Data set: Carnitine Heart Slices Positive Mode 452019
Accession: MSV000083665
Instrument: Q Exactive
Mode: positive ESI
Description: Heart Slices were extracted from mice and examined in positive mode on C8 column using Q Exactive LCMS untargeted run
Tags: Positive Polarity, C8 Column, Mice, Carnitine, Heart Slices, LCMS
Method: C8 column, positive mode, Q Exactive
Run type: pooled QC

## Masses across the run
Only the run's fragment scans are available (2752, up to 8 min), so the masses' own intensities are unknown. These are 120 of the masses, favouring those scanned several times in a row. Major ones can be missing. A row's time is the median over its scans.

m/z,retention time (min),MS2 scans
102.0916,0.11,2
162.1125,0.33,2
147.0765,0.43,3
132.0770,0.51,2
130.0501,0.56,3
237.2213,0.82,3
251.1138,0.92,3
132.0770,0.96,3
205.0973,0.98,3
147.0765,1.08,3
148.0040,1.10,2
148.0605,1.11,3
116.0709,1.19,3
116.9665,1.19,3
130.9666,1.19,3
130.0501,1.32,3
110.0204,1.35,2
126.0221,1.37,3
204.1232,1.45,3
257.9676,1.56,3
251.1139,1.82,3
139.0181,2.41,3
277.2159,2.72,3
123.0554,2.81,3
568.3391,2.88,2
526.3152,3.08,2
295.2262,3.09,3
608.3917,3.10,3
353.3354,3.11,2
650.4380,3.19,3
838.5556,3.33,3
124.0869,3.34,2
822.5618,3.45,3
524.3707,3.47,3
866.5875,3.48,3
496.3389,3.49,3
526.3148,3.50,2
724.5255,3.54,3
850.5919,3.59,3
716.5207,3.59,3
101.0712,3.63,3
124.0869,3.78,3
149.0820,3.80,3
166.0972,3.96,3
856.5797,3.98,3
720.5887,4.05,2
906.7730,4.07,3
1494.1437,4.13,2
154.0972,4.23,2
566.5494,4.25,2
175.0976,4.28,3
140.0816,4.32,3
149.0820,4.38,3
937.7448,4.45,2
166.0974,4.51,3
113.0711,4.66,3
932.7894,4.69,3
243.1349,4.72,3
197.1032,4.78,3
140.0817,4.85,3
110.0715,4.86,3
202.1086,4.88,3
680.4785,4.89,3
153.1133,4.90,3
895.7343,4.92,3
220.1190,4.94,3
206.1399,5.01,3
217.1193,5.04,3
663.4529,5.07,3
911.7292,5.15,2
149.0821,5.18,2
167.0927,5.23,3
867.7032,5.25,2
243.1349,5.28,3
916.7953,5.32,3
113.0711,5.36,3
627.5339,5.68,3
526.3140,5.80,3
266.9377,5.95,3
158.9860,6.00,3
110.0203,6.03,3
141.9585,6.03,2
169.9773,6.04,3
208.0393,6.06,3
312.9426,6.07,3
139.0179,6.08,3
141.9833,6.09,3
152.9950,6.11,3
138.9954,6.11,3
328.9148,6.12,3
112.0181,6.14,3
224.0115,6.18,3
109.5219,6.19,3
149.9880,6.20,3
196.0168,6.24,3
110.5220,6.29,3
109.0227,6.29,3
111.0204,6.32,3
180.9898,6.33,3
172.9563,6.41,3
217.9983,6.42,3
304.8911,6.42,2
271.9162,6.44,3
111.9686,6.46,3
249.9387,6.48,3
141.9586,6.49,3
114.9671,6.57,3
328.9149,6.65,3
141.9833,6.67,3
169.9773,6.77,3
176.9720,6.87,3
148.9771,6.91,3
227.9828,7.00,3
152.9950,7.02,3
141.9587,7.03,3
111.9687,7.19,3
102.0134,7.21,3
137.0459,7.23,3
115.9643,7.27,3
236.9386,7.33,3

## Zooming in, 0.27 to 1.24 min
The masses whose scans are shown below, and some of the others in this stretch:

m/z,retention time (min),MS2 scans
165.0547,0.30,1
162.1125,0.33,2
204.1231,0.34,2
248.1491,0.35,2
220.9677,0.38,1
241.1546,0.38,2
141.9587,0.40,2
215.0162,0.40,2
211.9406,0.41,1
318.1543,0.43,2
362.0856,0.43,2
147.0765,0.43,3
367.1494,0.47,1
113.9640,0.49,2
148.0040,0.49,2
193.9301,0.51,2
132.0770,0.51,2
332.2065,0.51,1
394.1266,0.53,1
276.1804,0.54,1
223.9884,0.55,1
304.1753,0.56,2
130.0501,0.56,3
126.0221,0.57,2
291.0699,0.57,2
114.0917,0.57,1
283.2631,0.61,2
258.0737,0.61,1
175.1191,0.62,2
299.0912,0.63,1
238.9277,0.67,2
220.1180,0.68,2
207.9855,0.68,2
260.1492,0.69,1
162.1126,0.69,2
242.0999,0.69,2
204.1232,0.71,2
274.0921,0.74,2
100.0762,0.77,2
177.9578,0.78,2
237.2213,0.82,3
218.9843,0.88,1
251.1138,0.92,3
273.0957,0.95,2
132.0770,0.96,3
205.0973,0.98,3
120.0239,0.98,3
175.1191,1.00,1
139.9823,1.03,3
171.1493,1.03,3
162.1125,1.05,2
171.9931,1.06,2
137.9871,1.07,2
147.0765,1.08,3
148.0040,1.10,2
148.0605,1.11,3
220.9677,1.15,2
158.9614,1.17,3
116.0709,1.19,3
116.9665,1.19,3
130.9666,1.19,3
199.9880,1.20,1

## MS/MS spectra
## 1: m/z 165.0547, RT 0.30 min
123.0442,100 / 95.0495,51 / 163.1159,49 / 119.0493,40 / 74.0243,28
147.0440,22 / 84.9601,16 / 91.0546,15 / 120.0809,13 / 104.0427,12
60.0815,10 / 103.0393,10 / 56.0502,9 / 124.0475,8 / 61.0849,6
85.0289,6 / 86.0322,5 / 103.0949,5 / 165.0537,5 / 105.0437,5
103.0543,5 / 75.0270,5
Neutral losses: H2O to 147.0440, C2H2O to 123.0442, CH2O2 to 119.0493, C2H2O3 to 91.0546. Small ions: 95.0495 C6H7O+, 91.0546 C7H7+, 85.0289 C4H5O2+, 60.0815 C3H10N+, 56.0502 C3H6N+.

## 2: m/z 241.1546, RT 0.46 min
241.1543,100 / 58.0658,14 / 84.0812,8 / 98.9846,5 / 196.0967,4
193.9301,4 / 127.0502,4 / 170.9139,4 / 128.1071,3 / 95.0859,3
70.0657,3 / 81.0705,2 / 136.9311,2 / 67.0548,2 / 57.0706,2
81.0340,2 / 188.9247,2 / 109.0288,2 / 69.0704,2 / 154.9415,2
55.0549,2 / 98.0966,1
Best ion formula, uncertain: C12H21N2O3+. This scan alone may not settle the call. (p = 0.83).
Peak assignments:
  241.1543 = C12H21N2O3+ precursor
  196.0967 = C10H14NO3+ (loss of C2H7N)
  128.1071 = C7H14NO+ (loss of C5H7NO2)
  127.0502 = C5H7N2O2+ (loss of C7H14O)
  109.0288 = C6H5O2+ (loss of C6H16N2O)
  98.0966 = C6H12N+ (loss of C6H9NO3)
  95.0859 = C7H11+ (loss of C5H10N2O3)
  84.0812 = C5H10N+ (loss of C7H11NO3)
  81.0705 = C6H9+ (loss of C6H12N2O3)
  81.0340 = C5H5O+ (loss of C7H16N2O2)
  70.0657 = C4H8N+ (loss of C8H13NO3)
  69.0704 = C5H9+ (loss of C7H12N2O3)
  67.0548 = C5H7+ (loss of C7H14N2O3)
  58.0658 = C3H8N+ (loss of C9H13NO3)
  57.0706 = C4H9+ (loss of C8H12N2O3)
  55.0549 = C4H7+ (loss of C8H14N2O3)

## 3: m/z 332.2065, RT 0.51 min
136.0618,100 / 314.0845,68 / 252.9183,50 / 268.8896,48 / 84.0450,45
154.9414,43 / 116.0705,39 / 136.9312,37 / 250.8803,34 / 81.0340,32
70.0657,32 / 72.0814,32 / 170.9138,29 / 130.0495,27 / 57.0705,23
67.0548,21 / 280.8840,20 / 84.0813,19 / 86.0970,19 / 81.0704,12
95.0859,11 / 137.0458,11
Best ion formula, uncertain: C16H30NO6+. This spectrum alone may not be enough to confirm it.

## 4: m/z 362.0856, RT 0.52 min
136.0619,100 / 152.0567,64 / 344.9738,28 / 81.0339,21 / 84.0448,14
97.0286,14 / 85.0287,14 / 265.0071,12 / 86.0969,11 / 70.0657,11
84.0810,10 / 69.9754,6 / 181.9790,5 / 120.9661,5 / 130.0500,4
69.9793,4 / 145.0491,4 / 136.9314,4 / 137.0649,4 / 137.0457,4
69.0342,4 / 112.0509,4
Likely formula C11H16N5O7P ([M+H]+, ion C11H17N5O7P+). (p = 0.93).
Peak assignments:
  145.0491 = C6H9O4+
  136.0619 = C5H6N5+
  130.0500 = C5H8NO3+
  97.0286 = C5H5O2+
  86.0969 = C5H12N+
  85.0287 = C4H5O2+
  84.0810 = C5H10N+
  84.0448 = C4H6NO+
  81.0339 = C5H5O+
  70.0657 = C4H8N+

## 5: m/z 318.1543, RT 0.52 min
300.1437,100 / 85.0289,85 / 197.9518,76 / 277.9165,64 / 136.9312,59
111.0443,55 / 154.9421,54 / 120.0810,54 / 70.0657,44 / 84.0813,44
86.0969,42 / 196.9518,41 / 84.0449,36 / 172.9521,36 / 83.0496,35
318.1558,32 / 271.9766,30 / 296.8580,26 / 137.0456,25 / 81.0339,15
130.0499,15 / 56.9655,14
Best ion formula, uncertain: C14H24NO7+. (p = 0.53).
Peak assignments:
  318.1558 = C14H24NO7+ precursor
  300.1437 = C14H22NO6+ (loss of H2O)
  137.0456 = C4H9O5+ (loss of C10H15NO2)
  130.0499 = C5H8NO3+ (loss of C9H16O4)
  120.0810 = C8H10N+ (loss of C6H14O7)
  111.0443 = C6H7O2+
  86.0969 = C5H12N+
  85.0289 = C4H5O2+
  84.0813 = C5H10N+
  84.0449 = C4H6NO+
  83.0496 = C5H7O+
  81.0339 = C5H5O+
  70.0657 = C4H8N+

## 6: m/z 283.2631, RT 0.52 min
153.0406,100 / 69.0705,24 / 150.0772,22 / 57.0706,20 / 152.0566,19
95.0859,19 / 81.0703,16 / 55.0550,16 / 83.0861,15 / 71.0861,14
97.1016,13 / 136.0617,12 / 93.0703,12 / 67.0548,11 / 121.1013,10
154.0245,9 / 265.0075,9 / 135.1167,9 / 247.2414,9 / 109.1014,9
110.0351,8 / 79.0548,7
Composition C18H35O2+; not identified further. (p = 1.00).
Peak assignments:
  135.1167 = C10H15+
  121.1013 = C9H13+
  109.1014 = C8H13+ (loss of C10H22O2)
  97.1016 = C7H13+ (loss of C11H22O2)
  95.0859 = C7H11+ (loss of C11H24O2)
  93.0703 = C7H9+
  83.0861 = C6H11+
  81.0703 = C6H9+
  79.0548 = C6H7+
  71.0861 = C5H11+
  69.0705 = C5H9+
  67.0548 = C5H7+
  57.0706 = C4H9+
  55.0550 = C4H7+

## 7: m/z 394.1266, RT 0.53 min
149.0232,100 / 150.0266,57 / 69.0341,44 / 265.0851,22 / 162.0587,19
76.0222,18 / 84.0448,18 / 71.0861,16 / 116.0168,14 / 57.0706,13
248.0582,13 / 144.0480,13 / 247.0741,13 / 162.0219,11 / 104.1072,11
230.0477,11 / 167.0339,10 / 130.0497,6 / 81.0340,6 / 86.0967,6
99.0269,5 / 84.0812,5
Neutral losses: C5H7NO3 to 265.0851. Small ions: 130.0497 C5H8NO3+, 104.1072 C5H14NO+, 86.0967 C5H12N+, 84.0812 C5H10N+, 84.0448 C4H6NO+, 81.0340 C5H5O+, 71.0861 C5H11+, 69.0341 C4H5O+, 57.0706 C4H9+. Often a marker: 84.0448 (glutamate or glutamine fragment); isomers are possible.

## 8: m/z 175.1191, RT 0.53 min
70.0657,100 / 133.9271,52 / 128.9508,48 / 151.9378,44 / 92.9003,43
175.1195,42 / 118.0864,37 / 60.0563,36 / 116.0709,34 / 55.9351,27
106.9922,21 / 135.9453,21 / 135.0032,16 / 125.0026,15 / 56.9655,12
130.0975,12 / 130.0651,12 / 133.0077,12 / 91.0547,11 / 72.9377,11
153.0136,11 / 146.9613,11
[M+H]+ of C6H14N4O2; a weak lead is Arginine, NC(N)=NCCCC(N)C(=O)O or something close to it. Much of the strong signal is not assigned to this ion.

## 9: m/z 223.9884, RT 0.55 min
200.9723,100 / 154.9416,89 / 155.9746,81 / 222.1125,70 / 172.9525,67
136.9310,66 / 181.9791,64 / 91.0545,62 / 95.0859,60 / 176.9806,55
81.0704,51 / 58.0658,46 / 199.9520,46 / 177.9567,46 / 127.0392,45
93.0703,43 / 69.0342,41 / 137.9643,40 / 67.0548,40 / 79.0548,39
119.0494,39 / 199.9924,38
Likely inorganic or metal-containing ion. This scan alone may not settle the call. (p = 0.78)

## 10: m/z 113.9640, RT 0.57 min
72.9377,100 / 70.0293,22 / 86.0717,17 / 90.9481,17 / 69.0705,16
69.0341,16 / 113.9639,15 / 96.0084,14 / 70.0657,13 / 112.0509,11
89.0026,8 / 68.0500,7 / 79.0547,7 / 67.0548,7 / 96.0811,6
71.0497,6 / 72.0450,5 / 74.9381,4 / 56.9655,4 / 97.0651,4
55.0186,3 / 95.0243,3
Unknown.

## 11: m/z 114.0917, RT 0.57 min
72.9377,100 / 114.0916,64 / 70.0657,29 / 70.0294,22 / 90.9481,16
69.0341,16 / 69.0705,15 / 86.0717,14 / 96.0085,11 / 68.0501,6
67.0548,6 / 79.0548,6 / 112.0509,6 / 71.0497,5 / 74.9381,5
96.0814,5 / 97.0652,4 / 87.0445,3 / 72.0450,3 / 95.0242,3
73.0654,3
Likely formula C6H11NO ([M+H]+, ion C6H12NO+).

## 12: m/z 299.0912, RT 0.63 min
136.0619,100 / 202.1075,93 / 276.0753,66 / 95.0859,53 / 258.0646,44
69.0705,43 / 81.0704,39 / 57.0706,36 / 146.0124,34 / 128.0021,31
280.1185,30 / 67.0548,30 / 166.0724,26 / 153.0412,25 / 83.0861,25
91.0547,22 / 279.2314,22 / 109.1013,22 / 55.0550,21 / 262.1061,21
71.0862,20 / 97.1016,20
Small ions: 97.1016 C7H13+, 95.0859 C7H11+, 91.0547 C7H7+, 83.0861 C6H11+, 81.0704 C6H9+, 71.0862 C5H11+, 69.0705 C5H9+, 67.0548 C5H7+, 57.0706 C4H9+, 55.0550 C4H7+. Often a marker: 91.0547 (benzyl or tropylium); isomers are possible.

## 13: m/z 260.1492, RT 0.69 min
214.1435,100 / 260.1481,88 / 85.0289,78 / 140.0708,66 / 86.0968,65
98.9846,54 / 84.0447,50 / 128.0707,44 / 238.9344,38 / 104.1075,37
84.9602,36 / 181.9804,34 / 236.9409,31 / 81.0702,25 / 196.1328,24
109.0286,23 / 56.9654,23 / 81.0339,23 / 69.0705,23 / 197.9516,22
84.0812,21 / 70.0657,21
Formula candidates: C12H22NO5+ 0.78. Top candidate: [M+H]+ of C12H21NO5. If C12H22NO5+: fragments: 214.1435 C11H20NO3+, 196.1328 C11H18NO2+, 140.0708 C7H10NO2+, 128.0707 C6H10NO2+, 109.0286 C6H5O2+, 104.1075 C5H14NO+, 86.0968 C5H12N+, 85.0289 C4H5O2+, 84.0812 C5H10N+, 84.0447 C4H6NO+, 81.0702 C6H9+, 81.0339 C5H5O+, 70.0657 C4H8N+, 69.0705 C5H9+. Neutral losses: CH2O2 to 214.1435, CH2O2 + H2O to 196.1328.

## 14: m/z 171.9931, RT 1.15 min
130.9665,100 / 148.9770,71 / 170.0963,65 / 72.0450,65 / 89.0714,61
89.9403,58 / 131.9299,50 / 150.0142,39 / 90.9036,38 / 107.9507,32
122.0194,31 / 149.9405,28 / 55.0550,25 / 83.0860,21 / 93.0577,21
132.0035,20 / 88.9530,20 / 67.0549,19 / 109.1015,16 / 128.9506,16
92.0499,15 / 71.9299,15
Likely inorganic or metal-containing ion. This scan alone may not settle the call. (p = 0.78)

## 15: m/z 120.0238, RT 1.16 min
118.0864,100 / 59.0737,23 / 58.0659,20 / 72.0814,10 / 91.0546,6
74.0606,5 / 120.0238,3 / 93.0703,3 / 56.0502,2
Not annotated.

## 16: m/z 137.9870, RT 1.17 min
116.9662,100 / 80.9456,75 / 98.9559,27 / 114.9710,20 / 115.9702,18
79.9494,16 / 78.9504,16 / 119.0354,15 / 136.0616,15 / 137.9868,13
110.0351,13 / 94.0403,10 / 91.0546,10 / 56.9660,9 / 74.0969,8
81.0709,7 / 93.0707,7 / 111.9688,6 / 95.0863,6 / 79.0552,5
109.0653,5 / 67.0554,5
Likely inorganic or metal-containing ion. This scan alone may not settle the call. (p = 0.78)

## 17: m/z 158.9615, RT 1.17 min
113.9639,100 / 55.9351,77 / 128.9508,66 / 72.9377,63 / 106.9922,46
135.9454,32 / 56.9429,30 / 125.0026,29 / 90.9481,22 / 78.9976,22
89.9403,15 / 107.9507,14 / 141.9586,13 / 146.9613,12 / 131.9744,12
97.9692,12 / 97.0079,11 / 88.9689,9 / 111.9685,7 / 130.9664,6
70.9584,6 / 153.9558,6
Likely salt cluster ion. (p = 0.80)

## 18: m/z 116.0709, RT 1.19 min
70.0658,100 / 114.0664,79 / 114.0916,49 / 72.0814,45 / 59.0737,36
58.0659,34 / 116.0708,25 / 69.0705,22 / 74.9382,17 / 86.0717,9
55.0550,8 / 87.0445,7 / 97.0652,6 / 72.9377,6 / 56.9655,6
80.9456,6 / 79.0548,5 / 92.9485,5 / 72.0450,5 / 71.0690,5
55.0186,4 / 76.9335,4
[M+H]+ of C5H9NO2; best candidate, uncertain: Proline, O=C(O)C1CCCN1. (p = 0.51).
Peak assignments:
  116.0708 = C5H10NO2+ precursor
  87.0445 = C4H7O2+ (loss of CH3N)
  72.0814 = C4H10N+ (loss of CO2)
  72.0450 = C3H6NO+ (loss of C2H4O)
  70.0658 = C4H8N+ (loss of CH2O2)
  58.0659 = C3H8N+ (loss of C2H2O2)
  55.0550 = C4H7+ (loss of CH3NO2)
  55.0186 = C3H3O+ (loss of C2H7NO)
Structure candidates for C5H9NO2 [M+H]+, most likely first:
  Proline, O=C(O)C1CCCN1 (0.51)
  Allylglycine, C=CCC(N)C(=O)O (0.07)
  not listed (0.42)

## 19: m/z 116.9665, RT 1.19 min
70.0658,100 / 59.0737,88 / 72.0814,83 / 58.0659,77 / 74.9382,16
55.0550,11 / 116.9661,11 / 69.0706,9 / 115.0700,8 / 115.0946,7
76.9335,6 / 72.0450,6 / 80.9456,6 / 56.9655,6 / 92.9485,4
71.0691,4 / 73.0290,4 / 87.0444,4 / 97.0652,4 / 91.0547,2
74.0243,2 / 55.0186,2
Unknown.

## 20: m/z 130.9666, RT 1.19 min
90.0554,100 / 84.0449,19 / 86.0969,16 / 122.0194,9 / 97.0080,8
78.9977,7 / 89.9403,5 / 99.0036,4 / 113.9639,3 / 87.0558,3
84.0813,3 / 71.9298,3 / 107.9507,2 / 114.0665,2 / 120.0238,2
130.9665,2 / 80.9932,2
Likely iron adduct ion: FeC2H5NO2+. This scan alone may not settle the call. (p = 0.95)

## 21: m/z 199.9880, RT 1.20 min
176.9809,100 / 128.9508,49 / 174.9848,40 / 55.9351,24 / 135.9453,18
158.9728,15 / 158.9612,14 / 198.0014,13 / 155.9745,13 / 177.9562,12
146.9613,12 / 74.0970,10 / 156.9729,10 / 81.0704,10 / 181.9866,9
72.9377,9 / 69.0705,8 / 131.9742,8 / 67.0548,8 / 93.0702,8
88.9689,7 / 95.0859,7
Likely inorganic or metal-containing ion. (p = 0.80)

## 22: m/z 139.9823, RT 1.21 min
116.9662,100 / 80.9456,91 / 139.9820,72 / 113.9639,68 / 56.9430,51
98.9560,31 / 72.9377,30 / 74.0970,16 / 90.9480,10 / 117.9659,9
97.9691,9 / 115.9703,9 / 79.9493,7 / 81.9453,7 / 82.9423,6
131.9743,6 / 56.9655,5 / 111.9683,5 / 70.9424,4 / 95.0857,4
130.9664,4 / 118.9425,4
Likely inorganic or metal-containing ion. (p = 0.80)

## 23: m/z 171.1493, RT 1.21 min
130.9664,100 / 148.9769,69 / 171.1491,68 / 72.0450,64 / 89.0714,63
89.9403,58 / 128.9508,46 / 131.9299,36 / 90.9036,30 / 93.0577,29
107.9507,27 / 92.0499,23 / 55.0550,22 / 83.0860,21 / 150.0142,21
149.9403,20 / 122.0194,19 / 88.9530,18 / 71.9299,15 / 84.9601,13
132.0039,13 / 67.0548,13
Best ion formula, uncertain: C9H19N2O+. This scan alone may not settle the call. Much of the strong signal is not assigned to this ion.

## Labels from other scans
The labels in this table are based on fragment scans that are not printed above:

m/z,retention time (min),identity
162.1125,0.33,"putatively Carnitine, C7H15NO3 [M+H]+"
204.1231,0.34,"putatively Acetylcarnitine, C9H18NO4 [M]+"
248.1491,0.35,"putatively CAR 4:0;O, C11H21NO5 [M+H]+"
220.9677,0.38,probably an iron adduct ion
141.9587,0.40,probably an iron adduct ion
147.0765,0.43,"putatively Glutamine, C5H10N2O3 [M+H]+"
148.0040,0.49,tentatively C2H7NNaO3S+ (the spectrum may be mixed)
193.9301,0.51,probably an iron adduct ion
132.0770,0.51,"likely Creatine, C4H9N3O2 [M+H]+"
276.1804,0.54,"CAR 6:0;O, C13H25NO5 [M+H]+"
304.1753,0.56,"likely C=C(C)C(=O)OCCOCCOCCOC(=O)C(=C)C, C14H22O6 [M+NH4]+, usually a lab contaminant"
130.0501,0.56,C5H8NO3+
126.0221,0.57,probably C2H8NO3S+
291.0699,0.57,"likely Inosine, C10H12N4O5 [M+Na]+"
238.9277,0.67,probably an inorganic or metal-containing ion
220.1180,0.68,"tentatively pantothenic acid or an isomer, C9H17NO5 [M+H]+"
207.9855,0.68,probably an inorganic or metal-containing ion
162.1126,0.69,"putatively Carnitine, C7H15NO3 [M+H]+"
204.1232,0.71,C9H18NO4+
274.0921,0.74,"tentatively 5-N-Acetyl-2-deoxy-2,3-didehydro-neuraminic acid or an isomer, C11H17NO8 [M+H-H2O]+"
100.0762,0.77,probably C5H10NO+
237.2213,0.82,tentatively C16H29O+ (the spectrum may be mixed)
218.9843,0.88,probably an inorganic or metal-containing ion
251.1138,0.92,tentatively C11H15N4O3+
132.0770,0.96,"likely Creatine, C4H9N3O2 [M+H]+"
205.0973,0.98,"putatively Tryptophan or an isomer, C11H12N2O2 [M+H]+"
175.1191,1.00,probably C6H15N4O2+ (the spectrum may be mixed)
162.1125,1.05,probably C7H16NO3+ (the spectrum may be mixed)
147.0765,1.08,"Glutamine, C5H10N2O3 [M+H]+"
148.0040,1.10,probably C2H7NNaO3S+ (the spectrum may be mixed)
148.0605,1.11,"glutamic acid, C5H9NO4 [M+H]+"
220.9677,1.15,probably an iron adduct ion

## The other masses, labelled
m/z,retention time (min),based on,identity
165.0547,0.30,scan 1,unknown
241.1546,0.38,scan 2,tentatively C12H21N2O3+
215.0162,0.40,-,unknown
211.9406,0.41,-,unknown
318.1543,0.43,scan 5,tentatively C14H24NO7+
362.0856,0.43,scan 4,probably C11H16N5O7P [M+H]+
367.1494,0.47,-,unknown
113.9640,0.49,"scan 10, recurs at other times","unknown (perhaps background, or a peak's tail)"
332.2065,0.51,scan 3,tentatively C16H30NO6+
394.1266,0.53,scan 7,unknown
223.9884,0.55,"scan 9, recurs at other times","probably an inorganic or metal-containing ion (perhaps background, or a peak's tail)"
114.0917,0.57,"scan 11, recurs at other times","probably C6H11NO [M+H]+ (perhaps background, or a peak's tail)"
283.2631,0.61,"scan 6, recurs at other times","C18H35O2+ (perhaps background, or a peak's tail)"
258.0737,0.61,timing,probably [M+K]+ of the molecule that gives 220.1180 (tentatively pantothenic acid or an isomer)
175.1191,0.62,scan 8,"tentatively Arginine or an isomer, C6H14N4O2 [M+H]+ (the spectrum may be mixed)"
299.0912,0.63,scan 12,unknown
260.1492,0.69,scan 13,unknown
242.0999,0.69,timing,probably [M+Na]+ of the molecule that gives 220.1180 (tentatively pantothenic acid or an isomer)
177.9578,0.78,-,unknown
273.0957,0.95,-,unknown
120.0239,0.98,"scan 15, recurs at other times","unknown (perhaps background, or a peak's tail)"
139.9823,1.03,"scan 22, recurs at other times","probably an inorganic or metal-containing ion (perhaps background, or a peak's tail)"
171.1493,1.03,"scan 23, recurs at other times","tentatively C9H19N2O+ (the spectrum may be mixed) (perhaps background, or a peak's tail)"
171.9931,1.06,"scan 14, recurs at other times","probably an inorganic or metal-containing ion (perhaps background, or a peak's tail)"
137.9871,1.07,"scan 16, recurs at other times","probably an inorganic or metal-containing ion (perhaps background, or a peak's tail)"
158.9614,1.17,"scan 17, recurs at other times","probably a salt cluster ion (perhaps background, or a peak's tail)"
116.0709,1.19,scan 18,"tentatively Proline, C5H9NO2 [M+H]+"
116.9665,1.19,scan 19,unknown
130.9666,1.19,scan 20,probably an iron adduct ion
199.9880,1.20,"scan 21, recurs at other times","probably an inorganic or metal-containing ion (perhaps background, or a peak's tail)"

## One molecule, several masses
- At 0.68 min, 3 masses probably come from one molecule, tentatively pantothenic acid or an isomer (C9H17NO5): 220.1180 [M+H]+, 242.0999 [M+Na]+ and 258.0737 [M+K]+.